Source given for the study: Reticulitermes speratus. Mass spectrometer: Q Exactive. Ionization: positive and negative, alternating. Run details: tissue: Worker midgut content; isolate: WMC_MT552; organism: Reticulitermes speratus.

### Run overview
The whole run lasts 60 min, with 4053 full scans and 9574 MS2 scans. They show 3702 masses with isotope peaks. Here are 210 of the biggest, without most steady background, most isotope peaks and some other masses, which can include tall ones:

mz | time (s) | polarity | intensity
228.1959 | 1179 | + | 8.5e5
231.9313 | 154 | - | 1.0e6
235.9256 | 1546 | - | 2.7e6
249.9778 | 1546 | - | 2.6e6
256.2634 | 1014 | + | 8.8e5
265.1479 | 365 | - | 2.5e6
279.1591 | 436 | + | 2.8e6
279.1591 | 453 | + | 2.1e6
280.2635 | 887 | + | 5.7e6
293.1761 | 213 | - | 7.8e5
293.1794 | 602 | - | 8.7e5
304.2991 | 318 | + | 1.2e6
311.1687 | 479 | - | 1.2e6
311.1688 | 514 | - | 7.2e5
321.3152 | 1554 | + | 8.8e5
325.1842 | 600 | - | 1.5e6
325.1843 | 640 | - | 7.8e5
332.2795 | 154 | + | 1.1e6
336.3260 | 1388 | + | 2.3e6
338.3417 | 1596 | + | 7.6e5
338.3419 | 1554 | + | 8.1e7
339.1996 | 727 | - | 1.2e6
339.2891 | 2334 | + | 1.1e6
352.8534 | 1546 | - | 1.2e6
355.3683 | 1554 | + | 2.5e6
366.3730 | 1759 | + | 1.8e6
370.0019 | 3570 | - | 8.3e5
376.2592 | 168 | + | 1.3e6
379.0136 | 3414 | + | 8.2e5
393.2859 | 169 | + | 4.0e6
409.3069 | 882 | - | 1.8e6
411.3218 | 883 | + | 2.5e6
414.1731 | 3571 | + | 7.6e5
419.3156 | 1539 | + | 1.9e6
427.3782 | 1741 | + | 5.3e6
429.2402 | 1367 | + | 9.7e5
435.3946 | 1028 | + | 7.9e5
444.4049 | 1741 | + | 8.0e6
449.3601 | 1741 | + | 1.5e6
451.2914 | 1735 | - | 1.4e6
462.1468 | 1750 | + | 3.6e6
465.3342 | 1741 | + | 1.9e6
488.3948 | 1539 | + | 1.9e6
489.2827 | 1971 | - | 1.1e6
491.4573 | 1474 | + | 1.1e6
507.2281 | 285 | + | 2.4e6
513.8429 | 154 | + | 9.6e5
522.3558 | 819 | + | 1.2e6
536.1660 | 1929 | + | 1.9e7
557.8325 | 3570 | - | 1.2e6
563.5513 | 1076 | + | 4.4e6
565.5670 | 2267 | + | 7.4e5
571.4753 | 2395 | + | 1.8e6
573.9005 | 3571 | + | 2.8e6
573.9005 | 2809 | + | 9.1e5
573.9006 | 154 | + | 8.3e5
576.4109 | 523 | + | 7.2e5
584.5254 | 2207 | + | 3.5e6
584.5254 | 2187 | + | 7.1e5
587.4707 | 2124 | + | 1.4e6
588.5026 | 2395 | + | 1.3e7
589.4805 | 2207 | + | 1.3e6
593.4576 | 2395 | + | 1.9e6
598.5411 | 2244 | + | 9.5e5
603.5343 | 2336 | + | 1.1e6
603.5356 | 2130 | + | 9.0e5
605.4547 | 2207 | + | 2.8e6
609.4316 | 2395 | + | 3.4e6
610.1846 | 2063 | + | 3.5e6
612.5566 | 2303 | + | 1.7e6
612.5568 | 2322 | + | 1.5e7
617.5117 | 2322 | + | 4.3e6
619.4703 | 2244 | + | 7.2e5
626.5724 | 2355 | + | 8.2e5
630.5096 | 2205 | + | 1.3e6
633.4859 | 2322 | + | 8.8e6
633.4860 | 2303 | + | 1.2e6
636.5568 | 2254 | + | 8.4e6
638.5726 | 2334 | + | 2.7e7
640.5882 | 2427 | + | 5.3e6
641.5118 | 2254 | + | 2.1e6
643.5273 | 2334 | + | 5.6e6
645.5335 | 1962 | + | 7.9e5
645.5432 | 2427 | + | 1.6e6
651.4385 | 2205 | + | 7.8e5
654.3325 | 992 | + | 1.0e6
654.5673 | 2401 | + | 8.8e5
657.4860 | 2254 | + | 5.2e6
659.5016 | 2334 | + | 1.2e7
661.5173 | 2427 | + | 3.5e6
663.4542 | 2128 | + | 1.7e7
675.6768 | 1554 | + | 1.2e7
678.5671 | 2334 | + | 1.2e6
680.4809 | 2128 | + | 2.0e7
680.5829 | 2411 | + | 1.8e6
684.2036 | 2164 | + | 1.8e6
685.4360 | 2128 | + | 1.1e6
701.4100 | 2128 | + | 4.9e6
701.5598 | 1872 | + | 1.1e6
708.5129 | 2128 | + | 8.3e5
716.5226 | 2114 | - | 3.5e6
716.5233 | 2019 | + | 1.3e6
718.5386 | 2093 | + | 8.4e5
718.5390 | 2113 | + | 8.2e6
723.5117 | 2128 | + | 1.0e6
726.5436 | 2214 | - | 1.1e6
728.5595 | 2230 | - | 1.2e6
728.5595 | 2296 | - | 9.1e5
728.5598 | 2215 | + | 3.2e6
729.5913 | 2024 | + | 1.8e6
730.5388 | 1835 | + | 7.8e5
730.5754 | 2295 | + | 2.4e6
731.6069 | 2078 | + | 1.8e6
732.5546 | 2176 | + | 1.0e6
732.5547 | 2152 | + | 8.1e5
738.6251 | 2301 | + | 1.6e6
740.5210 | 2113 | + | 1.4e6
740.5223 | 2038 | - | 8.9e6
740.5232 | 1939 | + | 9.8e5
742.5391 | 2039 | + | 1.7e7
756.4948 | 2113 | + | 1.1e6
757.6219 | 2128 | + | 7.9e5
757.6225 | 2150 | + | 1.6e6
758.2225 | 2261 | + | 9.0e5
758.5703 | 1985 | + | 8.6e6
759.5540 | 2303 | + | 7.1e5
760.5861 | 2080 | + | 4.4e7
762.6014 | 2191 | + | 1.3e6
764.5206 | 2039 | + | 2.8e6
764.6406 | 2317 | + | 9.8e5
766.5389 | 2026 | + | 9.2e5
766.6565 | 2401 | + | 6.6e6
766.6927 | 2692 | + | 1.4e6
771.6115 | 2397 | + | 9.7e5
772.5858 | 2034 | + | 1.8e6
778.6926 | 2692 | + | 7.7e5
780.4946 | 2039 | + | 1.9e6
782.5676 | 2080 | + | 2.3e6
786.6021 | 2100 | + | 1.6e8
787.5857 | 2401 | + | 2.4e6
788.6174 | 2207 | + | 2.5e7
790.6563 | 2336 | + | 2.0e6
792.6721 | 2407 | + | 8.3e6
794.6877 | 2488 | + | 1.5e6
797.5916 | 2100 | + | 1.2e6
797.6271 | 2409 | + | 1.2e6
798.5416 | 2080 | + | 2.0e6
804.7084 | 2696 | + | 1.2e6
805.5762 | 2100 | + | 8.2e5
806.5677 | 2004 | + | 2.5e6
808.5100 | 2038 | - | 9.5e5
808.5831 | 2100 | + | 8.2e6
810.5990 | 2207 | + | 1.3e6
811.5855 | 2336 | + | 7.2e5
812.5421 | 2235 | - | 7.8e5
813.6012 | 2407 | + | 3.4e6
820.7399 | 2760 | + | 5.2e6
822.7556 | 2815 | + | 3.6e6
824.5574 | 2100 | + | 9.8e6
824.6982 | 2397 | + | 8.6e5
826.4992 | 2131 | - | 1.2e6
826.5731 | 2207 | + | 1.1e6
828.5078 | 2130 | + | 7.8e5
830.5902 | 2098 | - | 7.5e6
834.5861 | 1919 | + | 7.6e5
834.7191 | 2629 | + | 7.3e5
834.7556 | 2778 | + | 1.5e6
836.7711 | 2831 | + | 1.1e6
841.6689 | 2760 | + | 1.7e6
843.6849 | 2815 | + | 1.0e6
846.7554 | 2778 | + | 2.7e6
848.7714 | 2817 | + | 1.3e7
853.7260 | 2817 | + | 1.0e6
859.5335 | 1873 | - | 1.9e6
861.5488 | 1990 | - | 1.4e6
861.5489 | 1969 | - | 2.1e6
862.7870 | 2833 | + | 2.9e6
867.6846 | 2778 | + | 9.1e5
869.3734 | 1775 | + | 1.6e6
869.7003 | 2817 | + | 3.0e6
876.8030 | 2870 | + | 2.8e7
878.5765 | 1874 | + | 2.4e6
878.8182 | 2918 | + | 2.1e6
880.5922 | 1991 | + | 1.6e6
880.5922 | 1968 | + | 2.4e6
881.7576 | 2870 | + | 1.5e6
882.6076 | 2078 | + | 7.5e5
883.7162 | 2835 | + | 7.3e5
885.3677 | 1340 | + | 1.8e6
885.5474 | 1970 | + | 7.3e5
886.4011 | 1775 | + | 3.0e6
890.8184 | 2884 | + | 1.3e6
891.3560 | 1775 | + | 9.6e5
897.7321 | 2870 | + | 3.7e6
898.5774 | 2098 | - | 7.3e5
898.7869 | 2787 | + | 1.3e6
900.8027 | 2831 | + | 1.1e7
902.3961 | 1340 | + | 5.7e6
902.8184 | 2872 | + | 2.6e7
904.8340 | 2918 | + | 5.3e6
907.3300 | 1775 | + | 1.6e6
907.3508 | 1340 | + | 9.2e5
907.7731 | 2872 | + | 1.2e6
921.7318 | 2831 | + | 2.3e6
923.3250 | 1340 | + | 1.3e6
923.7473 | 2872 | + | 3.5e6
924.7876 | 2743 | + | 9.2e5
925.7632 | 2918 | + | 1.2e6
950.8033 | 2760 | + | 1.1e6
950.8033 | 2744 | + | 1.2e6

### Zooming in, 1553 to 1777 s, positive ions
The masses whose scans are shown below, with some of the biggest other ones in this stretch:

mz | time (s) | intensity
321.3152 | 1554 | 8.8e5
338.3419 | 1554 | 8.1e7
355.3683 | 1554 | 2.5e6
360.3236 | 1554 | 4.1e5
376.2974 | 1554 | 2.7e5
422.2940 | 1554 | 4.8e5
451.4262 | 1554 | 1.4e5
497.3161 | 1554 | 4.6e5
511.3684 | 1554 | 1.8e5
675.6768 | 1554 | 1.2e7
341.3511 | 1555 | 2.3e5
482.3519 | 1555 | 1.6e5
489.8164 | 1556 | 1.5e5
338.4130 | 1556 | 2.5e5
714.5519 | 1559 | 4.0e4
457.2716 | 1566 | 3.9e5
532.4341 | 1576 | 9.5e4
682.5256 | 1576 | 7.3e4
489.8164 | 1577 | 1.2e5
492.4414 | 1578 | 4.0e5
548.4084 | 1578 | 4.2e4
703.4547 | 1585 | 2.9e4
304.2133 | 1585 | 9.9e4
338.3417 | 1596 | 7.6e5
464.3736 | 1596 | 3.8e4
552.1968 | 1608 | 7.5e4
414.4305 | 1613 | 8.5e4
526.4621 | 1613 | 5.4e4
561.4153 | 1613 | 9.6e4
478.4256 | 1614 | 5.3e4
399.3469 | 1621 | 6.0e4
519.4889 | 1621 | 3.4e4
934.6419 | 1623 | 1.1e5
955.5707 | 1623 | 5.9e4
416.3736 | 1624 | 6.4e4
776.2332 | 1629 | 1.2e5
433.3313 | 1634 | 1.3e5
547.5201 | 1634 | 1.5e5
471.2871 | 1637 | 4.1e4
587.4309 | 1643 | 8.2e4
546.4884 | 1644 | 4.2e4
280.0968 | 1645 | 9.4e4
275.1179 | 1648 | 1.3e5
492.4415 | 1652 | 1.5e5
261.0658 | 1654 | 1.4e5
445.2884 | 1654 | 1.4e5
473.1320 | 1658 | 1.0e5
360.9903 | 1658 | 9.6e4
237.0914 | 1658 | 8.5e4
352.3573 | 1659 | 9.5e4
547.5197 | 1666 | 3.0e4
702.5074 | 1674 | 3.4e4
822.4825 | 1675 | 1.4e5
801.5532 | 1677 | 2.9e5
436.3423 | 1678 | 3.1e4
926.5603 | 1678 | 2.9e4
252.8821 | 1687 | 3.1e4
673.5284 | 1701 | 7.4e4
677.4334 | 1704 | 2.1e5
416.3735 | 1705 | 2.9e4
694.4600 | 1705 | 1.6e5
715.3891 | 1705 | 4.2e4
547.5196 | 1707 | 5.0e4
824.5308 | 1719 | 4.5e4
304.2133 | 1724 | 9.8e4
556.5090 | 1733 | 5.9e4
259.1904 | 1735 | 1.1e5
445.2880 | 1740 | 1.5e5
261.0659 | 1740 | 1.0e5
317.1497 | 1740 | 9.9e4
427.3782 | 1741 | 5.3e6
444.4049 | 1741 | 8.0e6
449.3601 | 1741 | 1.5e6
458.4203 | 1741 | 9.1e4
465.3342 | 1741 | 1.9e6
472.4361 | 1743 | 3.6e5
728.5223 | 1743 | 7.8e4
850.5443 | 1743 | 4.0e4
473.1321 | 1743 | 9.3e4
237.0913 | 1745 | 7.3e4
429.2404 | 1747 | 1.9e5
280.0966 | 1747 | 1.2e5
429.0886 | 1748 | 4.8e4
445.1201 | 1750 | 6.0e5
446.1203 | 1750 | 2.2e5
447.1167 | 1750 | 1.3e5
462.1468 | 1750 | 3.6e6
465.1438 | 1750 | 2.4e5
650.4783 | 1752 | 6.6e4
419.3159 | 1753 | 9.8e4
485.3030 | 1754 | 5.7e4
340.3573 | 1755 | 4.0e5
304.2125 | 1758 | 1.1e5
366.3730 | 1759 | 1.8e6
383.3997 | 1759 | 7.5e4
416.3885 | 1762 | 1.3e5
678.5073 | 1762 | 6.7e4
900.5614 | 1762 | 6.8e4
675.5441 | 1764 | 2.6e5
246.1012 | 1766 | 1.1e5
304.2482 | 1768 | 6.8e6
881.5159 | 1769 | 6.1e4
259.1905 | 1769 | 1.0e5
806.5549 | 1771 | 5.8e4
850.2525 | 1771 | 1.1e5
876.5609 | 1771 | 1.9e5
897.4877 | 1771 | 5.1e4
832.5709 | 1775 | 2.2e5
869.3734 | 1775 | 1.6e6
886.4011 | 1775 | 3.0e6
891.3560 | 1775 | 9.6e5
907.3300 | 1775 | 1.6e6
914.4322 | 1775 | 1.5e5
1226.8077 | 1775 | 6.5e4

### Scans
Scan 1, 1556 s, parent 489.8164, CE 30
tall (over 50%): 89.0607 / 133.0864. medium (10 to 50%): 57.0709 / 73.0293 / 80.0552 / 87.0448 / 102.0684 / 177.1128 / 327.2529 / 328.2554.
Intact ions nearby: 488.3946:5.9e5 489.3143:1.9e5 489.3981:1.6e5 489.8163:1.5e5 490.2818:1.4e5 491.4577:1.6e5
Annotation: Likely multiply charged ion. This ion alone may not settle the call. (p = 0.90) The spectrum may be mixed.

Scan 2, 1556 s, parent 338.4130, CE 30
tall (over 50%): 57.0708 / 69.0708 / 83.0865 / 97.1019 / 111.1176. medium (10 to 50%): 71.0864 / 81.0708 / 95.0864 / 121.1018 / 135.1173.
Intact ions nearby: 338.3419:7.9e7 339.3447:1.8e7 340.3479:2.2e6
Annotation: Unknown. The spectrum may be mixed.

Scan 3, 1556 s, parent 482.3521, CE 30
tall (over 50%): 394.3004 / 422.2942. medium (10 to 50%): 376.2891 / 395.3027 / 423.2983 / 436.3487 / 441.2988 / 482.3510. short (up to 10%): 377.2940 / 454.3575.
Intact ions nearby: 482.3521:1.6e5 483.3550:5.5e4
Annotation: Losses from the precursor: CH2O2 to 436.3487.

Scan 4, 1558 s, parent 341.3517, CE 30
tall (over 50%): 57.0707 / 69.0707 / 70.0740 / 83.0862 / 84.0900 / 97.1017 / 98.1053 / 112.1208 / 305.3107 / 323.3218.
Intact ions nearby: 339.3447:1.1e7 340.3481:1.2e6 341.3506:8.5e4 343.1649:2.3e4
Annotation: Unknown.

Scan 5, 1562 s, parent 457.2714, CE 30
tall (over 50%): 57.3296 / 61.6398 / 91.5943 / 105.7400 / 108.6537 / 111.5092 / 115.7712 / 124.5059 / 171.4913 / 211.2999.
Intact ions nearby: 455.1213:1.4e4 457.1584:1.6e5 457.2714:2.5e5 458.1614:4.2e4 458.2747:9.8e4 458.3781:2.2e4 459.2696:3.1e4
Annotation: Ion formula C26H42KO4+; adduct and structure open. This ion alone may not settle the call.

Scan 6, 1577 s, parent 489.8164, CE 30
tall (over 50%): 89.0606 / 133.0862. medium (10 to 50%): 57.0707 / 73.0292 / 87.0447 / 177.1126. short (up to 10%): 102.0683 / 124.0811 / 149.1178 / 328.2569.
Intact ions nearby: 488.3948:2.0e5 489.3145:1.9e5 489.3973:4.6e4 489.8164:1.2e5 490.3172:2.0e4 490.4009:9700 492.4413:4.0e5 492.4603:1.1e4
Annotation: Unknown. The spectrum may be mixed.

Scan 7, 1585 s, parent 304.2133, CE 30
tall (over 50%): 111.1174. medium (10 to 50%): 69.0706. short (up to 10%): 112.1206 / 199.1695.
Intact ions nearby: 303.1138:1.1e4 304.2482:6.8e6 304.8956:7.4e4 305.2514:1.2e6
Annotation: Not annotated. The spectrum may be mixed.

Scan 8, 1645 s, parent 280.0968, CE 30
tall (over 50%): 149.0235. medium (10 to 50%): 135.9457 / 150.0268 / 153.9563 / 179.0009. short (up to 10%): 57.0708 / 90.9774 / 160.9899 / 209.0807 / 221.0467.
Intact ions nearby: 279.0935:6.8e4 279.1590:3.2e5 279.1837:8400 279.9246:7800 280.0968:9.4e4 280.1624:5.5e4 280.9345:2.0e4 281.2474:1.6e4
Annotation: Candidate ion formulas, none certain: C17H14NO3+, score 0.51. Top candidate: [M+H]+ of C17H13NO3.

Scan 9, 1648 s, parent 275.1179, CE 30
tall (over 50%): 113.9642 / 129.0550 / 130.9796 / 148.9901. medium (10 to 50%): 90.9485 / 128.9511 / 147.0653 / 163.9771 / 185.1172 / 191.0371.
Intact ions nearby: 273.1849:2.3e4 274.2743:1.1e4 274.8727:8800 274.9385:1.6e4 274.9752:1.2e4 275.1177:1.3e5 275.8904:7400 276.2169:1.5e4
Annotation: Likely iron adduct ion: FeC11H25NO3+. (p = 0.91)

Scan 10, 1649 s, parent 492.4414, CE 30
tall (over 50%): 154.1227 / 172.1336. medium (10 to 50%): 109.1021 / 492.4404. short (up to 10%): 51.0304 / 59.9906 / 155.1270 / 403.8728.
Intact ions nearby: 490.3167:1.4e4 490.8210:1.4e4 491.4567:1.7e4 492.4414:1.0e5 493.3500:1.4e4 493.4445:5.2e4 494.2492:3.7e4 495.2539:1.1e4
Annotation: Best ion formula, uncertain: C31H58NO3+. This scan alone may not settle the call. (p = 0.85).
Assigned peaks: 109.1021 C8H13+; 154.1227 C9H16NO+; 172.1336 C9H18NO2+; 492.4404 C31H58NO3+ precursor

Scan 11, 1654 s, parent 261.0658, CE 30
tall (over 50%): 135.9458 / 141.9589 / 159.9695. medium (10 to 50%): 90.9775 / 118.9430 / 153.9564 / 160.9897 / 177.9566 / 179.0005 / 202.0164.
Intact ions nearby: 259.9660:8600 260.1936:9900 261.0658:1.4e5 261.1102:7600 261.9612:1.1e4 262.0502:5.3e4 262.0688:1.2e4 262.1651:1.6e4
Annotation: Likely iron adduct ion: FeC9H19NO4+. (p = 0.83)

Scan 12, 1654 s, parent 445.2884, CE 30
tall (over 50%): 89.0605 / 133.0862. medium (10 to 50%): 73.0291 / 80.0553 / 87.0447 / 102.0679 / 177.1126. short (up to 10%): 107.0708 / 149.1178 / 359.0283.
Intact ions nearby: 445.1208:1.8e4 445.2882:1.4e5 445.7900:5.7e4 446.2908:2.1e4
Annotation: Not annotated.

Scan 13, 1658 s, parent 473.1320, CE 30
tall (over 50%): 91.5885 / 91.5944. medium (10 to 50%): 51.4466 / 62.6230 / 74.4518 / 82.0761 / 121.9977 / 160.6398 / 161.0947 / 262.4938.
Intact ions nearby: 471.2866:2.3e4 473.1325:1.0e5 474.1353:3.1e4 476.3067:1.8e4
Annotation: Best ion formula, uncertain: C21H26KN2O8+. This ion alone may not settle the call. Much of the strong signal is not assigned to this ion.

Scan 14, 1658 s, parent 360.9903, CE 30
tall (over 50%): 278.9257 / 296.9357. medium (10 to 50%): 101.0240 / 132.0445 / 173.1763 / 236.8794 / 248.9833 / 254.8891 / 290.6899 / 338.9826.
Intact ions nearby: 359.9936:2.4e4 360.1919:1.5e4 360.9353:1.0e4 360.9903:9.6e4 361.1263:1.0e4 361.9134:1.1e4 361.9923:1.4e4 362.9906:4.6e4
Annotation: Likely inorganic or metal-containing ion. (p = 0.80)

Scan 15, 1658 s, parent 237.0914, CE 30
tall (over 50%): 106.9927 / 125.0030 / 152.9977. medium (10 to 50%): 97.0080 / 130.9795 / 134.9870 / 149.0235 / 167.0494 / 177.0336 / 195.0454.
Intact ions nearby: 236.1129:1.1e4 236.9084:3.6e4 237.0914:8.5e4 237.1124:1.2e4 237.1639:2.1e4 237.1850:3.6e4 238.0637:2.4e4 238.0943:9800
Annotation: No confident match or formula. The spectrum may be mixed.

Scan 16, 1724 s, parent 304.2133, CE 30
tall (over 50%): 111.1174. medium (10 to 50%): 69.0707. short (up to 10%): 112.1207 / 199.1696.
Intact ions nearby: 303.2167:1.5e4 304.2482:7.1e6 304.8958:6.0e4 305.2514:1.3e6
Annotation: Unknown. The spectrum may be mixed.

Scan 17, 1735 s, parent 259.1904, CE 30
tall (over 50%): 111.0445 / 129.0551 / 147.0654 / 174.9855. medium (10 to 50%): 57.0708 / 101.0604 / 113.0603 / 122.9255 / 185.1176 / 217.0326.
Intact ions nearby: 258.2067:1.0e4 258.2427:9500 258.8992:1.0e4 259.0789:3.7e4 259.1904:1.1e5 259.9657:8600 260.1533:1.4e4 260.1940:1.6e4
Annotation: [M+H]+ of C14H26O4; best candidate, uncertain: dibutyladipate, CCCCOC(=O)CCCCC(=O)OCCCC. (p = 0.55). Class: Fatty Acyls.
Possible structures for C14H26O4 [M+H]+ (probability): 55% dibutyladipate, CCCCOC(=O)CCCCC(=O)OCCCC; 19% Diisobutyl adipate, CC(C)COC(=O)CCCCC(=O)OCC(C)C; 26% not listed
Assigned peaks: 57.0708 C4H9+; 101.0604 C5H9O2+ (C9H18O2 lost); 111.0445 C6H7O2+; 113.0603 C6H9O2+ (C8H18O2 lost); 129.0551 C6H9O3+ (C8H18O lost); 147.0654 C6H11O4+ (C8H16 lost); 185.1176 C10H17O3+ (C4H10O lost)

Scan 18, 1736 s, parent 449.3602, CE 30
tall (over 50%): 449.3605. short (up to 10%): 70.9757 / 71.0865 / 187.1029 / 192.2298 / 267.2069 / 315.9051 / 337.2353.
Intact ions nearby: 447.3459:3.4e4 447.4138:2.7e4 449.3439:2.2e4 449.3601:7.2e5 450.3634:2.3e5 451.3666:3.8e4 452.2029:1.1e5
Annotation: Ion formula C26H50NaO4+; adduct and structure open. This ion alone may not settle the call.

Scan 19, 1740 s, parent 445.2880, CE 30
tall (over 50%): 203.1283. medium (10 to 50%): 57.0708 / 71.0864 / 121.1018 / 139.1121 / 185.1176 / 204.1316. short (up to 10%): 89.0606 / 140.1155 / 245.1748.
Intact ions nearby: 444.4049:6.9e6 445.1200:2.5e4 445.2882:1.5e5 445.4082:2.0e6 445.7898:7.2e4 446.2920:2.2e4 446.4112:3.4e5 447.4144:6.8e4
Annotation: Unknown. The spectrum may be mixed.

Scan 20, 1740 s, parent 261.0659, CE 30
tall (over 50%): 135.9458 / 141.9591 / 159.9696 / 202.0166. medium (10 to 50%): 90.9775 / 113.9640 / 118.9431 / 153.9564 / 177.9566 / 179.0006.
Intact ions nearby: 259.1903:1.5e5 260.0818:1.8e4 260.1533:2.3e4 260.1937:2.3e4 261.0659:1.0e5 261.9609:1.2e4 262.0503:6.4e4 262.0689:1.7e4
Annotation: Likely iron adduct ion: FeC9H19NO4+. (p = 0.83)

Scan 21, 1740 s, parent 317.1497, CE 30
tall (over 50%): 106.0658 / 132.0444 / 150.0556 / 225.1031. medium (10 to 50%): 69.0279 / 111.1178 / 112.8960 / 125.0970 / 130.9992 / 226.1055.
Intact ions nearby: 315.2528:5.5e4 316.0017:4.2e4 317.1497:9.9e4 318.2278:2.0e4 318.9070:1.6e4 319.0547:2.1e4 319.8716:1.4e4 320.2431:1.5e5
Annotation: Best ion formula, uncertain: C17H21N2O4+. This scan alone may not settle the call. (p = 0.79).
Possible structures for C17H20N2O4 [M+H]+ (probability): 13% Nc1ccc(Cc2ccc(NC(=O)OCC(O)CO)cc2)cc1 (in silico); 87% not listed
Assigned peaks: 106.0658 C7H8N+; 111.1178 C8H15+; 125.0970 C8H13O+ (C9H8N2O3 lost); 132.0444 C8H6NO+ (C9H15NO3 lost); 150.0556 C8H8NO2+ (C9H13NO2 lost); 225.1031 C14H13N2O+ (C3H8O3 lost)

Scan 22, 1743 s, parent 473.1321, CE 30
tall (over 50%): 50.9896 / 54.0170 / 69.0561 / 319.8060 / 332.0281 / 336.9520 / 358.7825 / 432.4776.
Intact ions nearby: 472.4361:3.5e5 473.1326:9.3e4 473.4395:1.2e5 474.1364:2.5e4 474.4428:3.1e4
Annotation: Ion formula C21H26KN2O8+; adduct and structure open. This ion alone may not settle the call. Much of the strong signal is not assigned to this ion. The spectrum may be mixed.

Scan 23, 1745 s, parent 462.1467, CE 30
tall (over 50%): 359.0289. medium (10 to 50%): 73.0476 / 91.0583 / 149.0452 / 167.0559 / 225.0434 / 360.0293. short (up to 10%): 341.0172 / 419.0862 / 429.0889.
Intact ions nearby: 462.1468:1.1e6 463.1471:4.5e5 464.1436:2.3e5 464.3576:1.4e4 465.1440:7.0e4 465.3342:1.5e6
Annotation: Likely siloxane background ion. (p = 0.95)

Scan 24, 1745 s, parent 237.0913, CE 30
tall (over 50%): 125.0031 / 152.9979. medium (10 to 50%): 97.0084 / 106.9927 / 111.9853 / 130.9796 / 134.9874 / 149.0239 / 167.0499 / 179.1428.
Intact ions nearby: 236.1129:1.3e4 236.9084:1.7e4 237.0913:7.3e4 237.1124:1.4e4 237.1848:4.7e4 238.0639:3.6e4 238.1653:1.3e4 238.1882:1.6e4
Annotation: Unknown. The spectrum may be mixed.

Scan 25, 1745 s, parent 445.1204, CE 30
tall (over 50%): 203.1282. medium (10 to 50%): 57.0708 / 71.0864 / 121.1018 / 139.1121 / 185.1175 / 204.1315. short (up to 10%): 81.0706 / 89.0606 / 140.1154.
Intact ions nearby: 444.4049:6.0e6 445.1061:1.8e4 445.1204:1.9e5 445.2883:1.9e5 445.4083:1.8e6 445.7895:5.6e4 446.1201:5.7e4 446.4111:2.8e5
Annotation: Unknown. The spectrum may be mixed.

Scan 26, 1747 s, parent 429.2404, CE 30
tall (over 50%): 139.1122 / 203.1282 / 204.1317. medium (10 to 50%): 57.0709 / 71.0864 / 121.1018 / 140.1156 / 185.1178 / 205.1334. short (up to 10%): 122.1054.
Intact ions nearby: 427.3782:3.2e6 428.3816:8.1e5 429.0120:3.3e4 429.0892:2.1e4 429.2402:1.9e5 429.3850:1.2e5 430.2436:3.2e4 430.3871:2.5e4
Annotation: Unassigned.

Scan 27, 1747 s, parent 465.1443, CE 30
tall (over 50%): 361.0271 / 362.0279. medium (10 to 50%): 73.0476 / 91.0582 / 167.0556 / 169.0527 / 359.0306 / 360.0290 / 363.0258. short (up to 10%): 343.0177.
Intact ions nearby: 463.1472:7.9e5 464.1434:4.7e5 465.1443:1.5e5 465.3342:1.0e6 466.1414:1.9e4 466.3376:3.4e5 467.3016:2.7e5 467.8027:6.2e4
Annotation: Unassigned. The spectrum may be mixed.

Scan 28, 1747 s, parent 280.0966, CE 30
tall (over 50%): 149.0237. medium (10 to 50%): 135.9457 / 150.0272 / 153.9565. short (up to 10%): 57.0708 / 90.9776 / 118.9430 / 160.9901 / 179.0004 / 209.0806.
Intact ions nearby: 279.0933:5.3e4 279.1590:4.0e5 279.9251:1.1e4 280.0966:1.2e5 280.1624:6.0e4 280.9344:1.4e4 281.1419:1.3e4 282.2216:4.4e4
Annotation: Candidate ion formulas, none certain: C17H14NO3+, score 0.34.

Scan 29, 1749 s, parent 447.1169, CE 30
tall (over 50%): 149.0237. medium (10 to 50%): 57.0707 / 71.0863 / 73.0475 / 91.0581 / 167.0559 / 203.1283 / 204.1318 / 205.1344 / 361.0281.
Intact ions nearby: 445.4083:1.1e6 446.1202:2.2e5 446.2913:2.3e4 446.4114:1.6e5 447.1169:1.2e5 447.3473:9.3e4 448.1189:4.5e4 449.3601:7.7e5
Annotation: Unassigned. The spectrum may be mixed.

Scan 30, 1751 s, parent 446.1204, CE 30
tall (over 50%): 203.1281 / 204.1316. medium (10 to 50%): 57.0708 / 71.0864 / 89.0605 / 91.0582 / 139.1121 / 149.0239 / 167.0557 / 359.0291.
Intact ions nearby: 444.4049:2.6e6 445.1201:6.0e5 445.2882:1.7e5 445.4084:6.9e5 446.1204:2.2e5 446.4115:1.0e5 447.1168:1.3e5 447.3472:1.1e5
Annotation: Not annotated. The spectrum may be mixed.

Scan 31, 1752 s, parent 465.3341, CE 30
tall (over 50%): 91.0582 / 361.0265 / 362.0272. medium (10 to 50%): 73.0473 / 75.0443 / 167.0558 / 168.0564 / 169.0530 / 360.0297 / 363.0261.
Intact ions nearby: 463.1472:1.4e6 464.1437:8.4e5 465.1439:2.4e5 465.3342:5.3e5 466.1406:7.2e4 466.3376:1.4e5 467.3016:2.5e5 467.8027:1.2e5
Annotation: This mass peaks at the same time as that of scan 18, and together they fit one molecule, C26H50O4, as [M+Na]+ there and [M+K]+ here. The ion is then C26H50KO4+.

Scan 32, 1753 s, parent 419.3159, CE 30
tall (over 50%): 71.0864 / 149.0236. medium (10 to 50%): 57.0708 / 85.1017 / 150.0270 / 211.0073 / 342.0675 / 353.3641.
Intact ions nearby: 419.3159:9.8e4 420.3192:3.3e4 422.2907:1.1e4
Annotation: Ion C26H43O4+, likely [M+H]+ of C26H42O4; structure open. (p = 0.97). Class: Benzene and substituted derivatives.
Assigned peaks: 57.0708 C4H9+; 71.0864 C5H11+; 85.1017 C6H13+; 149.0236 C8H5O3+

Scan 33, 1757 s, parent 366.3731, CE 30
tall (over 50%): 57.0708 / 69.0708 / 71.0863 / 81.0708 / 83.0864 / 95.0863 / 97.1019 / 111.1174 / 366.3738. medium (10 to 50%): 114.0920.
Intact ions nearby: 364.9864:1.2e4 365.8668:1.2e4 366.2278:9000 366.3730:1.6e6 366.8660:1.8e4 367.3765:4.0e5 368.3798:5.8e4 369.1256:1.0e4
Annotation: Ion C24H48NO+, likely [M+H]+ of C24H47NO; structure open. (p = 0.95). Class: Fatty Acyls.
Assigned peaks: 57.0708 C4H9+; 69.0708 C5H9+; 71.0863 C5H11+; 81.0708 C6H9+; 83.0864 C6H11+; 95.0863 C7H11+; 97.1019 C7H13+; 111.1174 C8H15+; 114.0920 C6H12NO+; 366.3738 C24H48NO+ precursor

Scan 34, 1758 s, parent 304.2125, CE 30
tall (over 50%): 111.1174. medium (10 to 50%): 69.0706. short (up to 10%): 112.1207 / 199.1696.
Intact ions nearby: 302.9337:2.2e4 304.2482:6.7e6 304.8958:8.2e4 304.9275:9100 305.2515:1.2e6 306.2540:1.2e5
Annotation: Candidate ion formulas, none certain: C15H30NO5+, score 0.45. The spectrum may be mixed.

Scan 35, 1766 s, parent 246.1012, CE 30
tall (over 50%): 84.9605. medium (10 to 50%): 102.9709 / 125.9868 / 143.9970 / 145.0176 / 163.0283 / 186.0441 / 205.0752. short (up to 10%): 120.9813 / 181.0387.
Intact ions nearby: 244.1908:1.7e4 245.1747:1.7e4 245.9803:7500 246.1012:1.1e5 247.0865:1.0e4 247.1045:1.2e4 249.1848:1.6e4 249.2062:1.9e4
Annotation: Likely calcium adduct ion: CaC9H20NO4+. (p = 0.85)

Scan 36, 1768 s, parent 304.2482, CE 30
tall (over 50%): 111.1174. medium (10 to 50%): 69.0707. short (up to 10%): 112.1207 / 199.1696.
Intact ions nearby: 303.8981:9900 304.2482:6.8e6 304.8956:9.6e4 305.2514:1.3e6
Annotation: [M+NH4]+ of C16H30O4, probably 2,2,4-Trimethyl-1,3-pentadienol diisobutyrate, CC(C)C(=O)OCC(C)(C)C(OC(=O)C(C)C)C(C)C. (p = 0.87). Class: Carboxylic acids and derivatives.
Possible structures for C16H30O4 [M+NH4]+ (probability): 87% 2,2,4-Trimethyl-1,3-pentadienol diisobutyrate, CC(C)C(=O)OCC(C)(C)C(OC(=O)C(C)C)C(C)C; 4% (3-butanoyloxy-2,2,4-trimethylpentyl) butanoate, CCCC(=O)OCC(C)(C)C(OC(=O)CCC)C(C)C; 9% not listed
Assigned peaks: 69.0707 C5H9+; 111.1174 C8H15+ (C8H19NO4 lost); 199.1696 C12H23O2+ (C4H11NO2 lost)

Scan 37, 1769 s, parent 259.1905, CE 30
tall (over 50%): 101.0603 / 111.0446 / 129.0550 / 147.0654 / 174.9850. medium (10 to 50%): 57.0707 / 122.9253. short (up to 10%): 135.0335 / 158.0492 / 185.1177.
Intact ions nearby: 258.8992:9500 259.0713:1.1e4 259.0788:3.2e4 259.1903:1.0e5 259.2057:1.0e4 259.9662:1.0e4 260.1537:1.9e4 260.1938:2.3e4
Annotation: [M+H]+ of C14H26O4; best candidate, uncertain: dibutyladipate, CCCCOC(=O)CCCCC(=O)OCCCC. (p = 0.55). Class: Fatty Acyls.
Possible structures for C14H26O4 [M+H]+ (probability): 55% dibutyladipate, CCCCOC(=O)CCCCC(=O)OCCCC; 19% Diisobutyl adipate, CC(C)COC(=O)CCCCC(=O)OCC(C)C; 26% not listed
Assigned peaks: 57.0707 C4H9+; 101.0603 C5H9O2+ (C9H18O2 lost); 111.0446 C6H7O2+; 129.0550 C6H9O3+ (C8H18O lost); 147.0654 C6H11O4+ (C8H16 lost); 185.1177 C10H17O3+ (C4H10O lost)

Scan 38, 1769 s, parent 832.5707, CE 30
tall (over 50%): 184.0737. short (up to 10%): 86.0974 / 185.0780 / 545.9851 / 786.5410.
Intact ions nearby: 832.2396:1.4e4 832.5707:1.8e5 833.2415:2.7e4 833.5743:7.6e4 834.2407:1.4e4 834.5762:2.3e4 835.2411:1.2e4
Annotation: Best ion formula, uncertain: C44H83NO11P+. (p = 0.72). Class: Glycerophospholipids.
Possible structures for C44H82NO11P [M+H]+ (probability): 10% p-isopgf2-pc, CCCCCCCCCCCCCCCC(=O)OCC(COP(=O)([O-])OCC[N+](C)(C)C)OC(=O)CCCC=CCC1C(O)CC(O)C1C=CC(O)CCCCC; 3% CCCCCCCCCCCCCCCC(=O)OC(COC(=O)CCCCCCC1C(O)CC(=O)C1C=CC(O)CCCCC)COP(=O)([O-])OCC[N+](C)(C)C; 87% not listed
Assigned peaks: 86.0974 C5H12N+; 184.0737 C5H15NO4P+

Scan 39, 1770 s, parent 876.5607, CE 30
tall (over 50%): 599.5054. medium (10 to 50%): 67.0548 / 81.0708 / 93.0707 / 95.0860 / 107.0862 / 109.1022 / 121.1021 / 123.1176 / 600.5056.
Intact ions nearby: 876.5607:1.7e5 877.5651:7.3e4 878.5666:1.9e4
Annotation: [M+NH4]+ of PI 36:4, C45H79O13P (rule-based lipid annotation).
Assigned peaks: 67.0548 C5H7+; 81.0708 C6H9+; 93.0707 C7H9+; 95.0860 C7H11+; 107.0862 C8H11+; 109.1022 C8H13+; 121.1021 C9H13+; 123.1176 C9H15+; 599.5054 C39H67O4+

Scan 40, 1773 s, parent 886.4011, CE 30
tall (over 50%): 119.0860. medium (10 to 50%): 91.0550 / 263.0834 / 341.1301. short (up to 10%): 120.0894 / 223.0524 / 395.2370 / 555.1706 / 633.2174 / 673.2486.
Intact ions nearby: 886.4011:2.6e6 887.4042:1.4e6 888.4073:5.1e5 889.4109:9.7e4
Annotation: Ion C53H62NO7P2+, likely [M+NH4]+ of C53H58O7P2; structure open. (p = 0.78).
Possible structures for C53H58O7P2 [M+NH4]+ (probability): 6% CC(C)(c1ccccc1)c1ccc(OP2OCC3(CO2)COP(=O)(Oc2ccc(C(C)(C)c4ccccc4)cc2C(C)(C)c2ccccc2)OC3)c(C(C)(C)c2ccccc2)c1 (in silico); 3% CC(C)(c1ccccc1)c1ccc(OP2(=O)OCC3(CO2)COP(=O)(c2ccc(C(C)(C)c4ccccc4)cc2C(C)(C)c2ccccc2)OC3)c(C(C)(C)c2ccccc2)c1 (in silico); 3% CC(C)(c1ccccc1)c1ccc(OP2(=O)OCC3(COP(C)(=O)Oc4c3cc(C(C)(C)c3ccccc3)cc4C(C)(C)c3ccccc3)CO2)c(C(C)(C)c2ccccc2)c1 (in silico); 88% not listed
Assigned peaks: 91.0550 C7H7+; 119.0860 C9H11+; 223.0524 C11H12O3P+; 263.0834 C14H16O3P+; 341.1301 C20H22O3P+; 395.2370 C29H31O+; 555.1706 C29H33O7P2+; 633.2174 C35H39O7P2+; 673.2486 C38H43O7P2+

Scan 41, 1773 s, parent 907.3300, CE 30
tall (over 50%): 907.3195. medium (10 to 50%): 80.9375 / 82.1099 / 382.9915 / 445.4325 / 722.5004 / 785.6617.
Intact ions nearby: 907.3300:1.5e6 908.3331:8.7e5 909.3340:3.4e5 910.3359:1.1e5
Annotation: Elutes with scan 40, and together they fit one molecule, C53H58O7P2, as [M+NH4]+ there and [M+K]+ here. That would make the ion C53H58KO7P2+.

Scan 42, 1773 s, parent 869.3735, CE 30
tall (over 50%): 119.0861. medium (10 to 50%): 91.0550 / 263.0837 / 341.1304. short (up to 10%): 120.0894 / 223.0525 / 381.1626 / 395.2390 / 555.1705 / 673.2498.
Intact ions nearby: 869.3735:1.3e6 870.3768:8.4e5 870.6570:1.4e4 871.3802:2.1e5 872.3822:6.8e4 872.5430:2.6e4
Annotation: Appears at about the same time as scan 40, and together they fit one molecule, C53H58O7P2, as [M+NH4]+ there and [M+H]+ here. That would make the ion C53H59O7P2+.
Possible structures for C53H58O7P2 [M+H]+ (probability): 15% CC(C)(c1ccccc1)c1ccc(OP2OCC3(CO2)COP(=O)(Oc2ccc(C(C)(C)c4ccccc4)cc2C(C)(C)c2ccccc2)OC3)c(C(C)(C)c2ccccc2)c1 (in silico); 85% not listed
Assigned peaks: 91.0550 C7H7+; 119.0861 C9H11+; 223.0525 C11H12O3P+; 263.0837 C14H16O3P+; 341.1304 C20H22O3P+; 381.1626 C23H26O3P+; 395.2390 C29H31O+; 555.1705 C29H33O7P2+; 673.2498 C38H43O7P2+ (C15H16 lost)

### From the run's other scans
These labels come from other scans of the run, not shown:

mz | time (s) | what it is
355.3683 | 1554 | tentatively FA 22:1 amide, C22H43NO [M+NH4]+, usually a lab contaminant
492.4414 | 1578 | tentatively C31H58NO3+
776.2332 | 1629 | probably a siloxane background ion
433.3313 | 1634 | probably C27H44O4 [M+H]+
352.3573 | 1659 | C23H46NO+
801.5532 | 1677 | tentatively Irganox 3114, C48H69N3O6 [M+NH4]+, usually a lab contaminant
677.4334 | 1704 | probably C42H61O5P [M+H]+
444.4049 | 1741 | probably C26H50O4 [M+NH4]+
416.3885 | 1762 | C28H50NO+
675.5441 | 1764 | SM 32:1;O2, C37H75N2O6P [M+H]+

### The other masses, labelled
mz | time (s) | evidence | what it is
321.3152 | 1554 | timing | probably [M+H-NH3]+ of the molecule that gives 355.3683 (tentatively FA 22:1 amide), usually a lab contaminant
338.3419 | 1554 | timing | probably [M+H]+ of the molecule that gives 355.3683 (tentatively FA 22:1 amide), usually a lab contaminant
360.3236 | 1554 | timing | probably [M+Na]+ of the molecule that gives 355.3683 (tentatively FA 22:1 amide), usually a lab contaminant
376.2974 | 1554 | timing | probably [M+K]+ of the molecule that gives 355.3683 (tentatively FA 22:1 amide), usually a lab contaminant
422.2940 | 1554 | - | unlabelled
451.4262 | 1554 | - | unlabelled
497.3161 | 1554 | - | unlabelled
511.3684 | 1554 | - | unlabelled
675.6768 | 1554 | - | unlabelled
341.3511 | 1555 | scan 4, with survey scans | probably an isotope peak of 338.3419
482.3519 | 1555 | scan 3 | unlabelled
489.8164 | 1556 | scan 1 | probably a multiply charged ion
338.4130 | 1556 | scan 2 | unlabelled
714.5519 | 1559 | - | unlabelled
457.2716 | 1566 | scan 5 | probably C26H42KO4+
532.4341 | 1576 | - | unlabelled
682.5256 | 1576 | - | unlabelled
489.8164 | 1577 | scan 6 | unlabelled
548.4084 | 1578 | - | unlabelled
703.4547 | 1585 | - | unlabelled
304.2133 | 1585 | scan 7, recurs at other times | unlabelled (perhaps background, or a peak's tail)
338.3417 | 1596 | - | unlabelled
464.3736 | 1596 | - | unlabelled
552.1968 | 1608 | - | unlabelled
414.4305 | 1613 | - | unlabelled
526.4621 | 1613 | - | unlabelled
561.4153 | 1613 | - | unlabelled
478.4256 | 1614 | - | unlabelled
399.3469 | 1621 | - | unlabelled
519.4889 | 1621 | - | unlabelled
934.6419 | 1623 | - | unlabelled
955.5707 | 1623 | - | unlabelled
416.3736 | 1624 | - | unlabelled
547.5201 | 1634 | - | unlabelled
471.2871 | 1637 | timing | probably [M+K]+ of the molecule that gives 433.3313 (C27H44O4)
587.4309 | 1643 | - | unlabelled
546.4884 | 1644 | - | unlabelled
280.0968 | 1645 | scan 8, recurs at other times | unlabelled (perhaps background, or a peak's tail)
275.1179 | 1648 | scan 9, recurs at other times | probably an iron adduct ion (perhaps background, or a peak's tail)
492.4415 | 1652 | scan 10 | tentatively C31H58NO3+
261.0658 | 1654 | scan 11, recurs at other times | probably an iron adduct ion (perhaps background, or a peak's tail)
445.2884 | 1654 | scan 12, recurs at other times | unlabelled (perhaps background, or a peak's tail)
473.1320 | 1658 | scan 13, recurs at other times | tentatively C21H26KN2O8+ (the spectrum may be mixed) (perhaps background, or a peak's tail)
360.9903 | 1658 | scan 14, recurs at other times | probably an inorganic or metal-containing ion (perhaps background, or a peak's tail)
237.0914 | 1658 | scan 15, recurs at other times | unlabelled (perhaps background, or a peak's tail)
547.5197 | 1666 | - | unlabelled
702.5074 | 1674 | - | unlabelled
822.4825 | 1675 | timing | probably [M+K]+ of the molecule that gives 801.5532 (tentatively Irganox 3114), usually a lab contaminant
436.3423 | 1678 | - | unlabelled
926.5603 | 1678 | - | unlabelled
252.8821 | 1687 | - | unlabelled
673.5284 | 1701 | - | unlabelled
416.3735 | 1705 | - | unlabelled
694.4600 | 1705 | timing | probably [M+NH4]+ of the molecule that gives 677.4334 (C42H61O5P)
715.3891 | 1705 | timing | probably [M+K]+ of the molecule that gives 677.4334 (C42H61O5P)
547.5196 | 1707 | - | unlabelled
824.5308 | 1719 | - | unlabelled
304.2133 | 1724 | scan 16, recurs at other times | unlabelled (perhaps background, or a peak's tail)
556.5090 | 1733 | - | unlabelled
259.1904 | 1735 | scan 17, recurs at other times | tentatively dibutyladipate, C14H26O4 [M+H]+, usually a lab contaminant (perhaps background, or a peak's tail)
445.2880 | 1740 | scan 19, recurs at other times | unlabelled (perhaps background, or a peak's tail)
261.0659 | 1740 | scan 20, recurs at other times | probably an iron adduct ion (perhaps background, or a peak's tail)
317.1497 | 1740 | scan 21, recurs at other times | tentatively C17H21N2O4+ (perhaps background, or a peak's tail)
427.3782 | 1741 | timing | probably [M+H]+ of the molecule that gives 444.4049 (C26H50O4)
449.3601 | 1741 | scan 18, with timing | probably [M+Na]+ of the molecule that gives 444.4049 (C26H50O4)
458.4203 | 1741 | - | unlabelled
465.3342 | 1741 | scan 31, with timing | probably [M+K]+ of the molecule that gives 444.4049 (C26H50O4)
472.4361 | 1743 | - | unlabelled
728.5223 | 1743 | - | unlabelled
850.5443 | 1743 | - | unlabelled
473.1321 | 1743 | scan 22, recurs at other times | probably C21H26KN2O8+ (the spectrum may be mixed) (perhaps background, or a peak's tail)
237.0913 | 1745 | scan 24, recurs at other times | unlabelled (perhaps background, or a peak's tail)
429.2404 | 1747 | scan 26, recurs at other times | unlabelled (perhaps background, or a peak's tail)
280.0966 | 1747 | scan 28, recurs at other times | unlabelled (perhaps background, or a peak's tail)
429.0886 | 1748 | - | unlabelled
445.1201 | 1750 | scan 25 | unlabelled
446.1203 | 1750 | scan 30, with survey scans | probably an isotope peak of 445.1201
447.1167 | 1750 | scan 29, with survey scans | probably an isotope peak of 445.1201
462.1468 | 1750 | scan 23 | probably a siloxane background ion
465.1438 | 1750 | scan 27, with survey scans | probably an isotope peak of 462.1468
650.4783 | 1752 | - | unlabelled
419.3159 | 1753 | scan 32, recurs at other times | probably C26H42O4 [M+H]+ (perhaps background, or a peak's tail)
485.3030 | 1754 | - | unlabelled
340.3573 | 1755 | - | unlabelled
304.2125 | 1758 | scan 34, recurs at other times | unlabelled (perhaps background, or a peak's tail)
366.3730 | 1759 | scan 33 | probably C24H47NO [M+H]+
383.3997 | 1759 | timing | probably [M+NH4]+ of the molecule that gives 366.3730 (C24H47NO)
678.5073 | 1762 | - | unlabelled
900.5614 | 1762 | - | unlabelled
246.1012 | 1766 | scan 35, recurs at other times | probably a calcium adduct ion (perhaps background, or a peak's tail)
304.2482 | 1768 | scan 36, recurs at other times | likely 2,2,4-Trimethyl-1,3-pentadienol diisobutyrate, C16H30O4 [M+NH4]+, usually a lab contaminant (perhaps background, or a peak's tail)
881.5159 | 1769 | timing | probably [M+Na]+ of the molecule that gives 876.5609 (PI 36:4)
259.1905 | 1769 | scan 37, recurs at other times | tentatively dibutyladipate, C14H26O4 [M+H]+, usually a lab contaminant (perhaps background, or a peak's tail)
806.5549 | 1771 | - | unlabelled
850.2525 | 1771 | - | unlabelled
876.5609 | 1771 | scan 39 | PI 36:4, C45H79O13P [M+NH4]+
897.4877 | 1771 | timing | probably [M+K]+ of the molecule that gives 876.5609 (PI 36:4)
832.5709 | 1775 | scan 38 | tentatively C44H83NO11P+
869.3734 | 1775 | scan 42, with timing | probably [M+H]+ of the molecule that gives 886.4011 (C53H58O7P2)
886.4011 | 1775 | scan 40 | probably C53H58O7P2 [M+NH4]+
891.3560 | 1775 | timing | probably [M+Na]+ of the molecule that gives 886.4011 (C53H58O7P2)
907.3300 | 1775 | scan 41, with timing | probably [M+K]+ of the molecule that gives 886.4011 (C53H58O7P2)
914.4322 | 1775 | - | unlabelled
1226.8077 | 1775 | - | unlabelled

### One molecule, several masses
- At 1554 s, 5 masses probably come from one molecule, tentatively FA 22:1 amide (C22H43NO), usually a lab contaminant: 355.3683 [M+NH4]+, 338.3419 [M+H]+, 360.3236 [M+Na]+, 376.2974 [M+K]+ and 321.3152 [M+H-NH3]+.
- At 1634 s, 2 masses probably come from one molecule, C27H44O4: 433.3313 [M+H]+ and 471.2871 [M+K]+.
- At 1677 s, 2 masses probably come from one molecule, tentatively Irganox 3114 (C48H69N3O6), usually a lab contaminant: 801.5532 [M+NH4]+ and 822.4825 [M+K]+.
- At 1704 s, 3 masses probably come from one molecule, C42H61O5P: 677.4334 [M+H]+, 694.4600 [M+NH4]+ and 715.3891 [M+K]+.
- At 1741 s, 4 masses probably come from one molecule, C26H50O4: 444.4049 [M+NH4]+, 427.3782 [M+H]+, 449.3601 [M+Na]+ and 465.3342 [M+K]+.
- At 1759 s, 2 masses probably come from one molecule, C24H47NO: 366.3730 [M+H]+ and 383.3997 [M+NH4]+.
- At 1771 s, 3 masses probably come from one molecule, PI 36:4 (C45H79O13P): 876.5609 [M+NH4]+, 881.5159 [M+Na]+ and 897.4877 [M+K]+.
- At 1775 s, 4 masses probably come from one molecule, C53H58O7P2: 886.4011 [M+NH4]+, 869.3734 [M+H]+, 891.3560 [M+Na]+ and 907.3300 [M+K]+.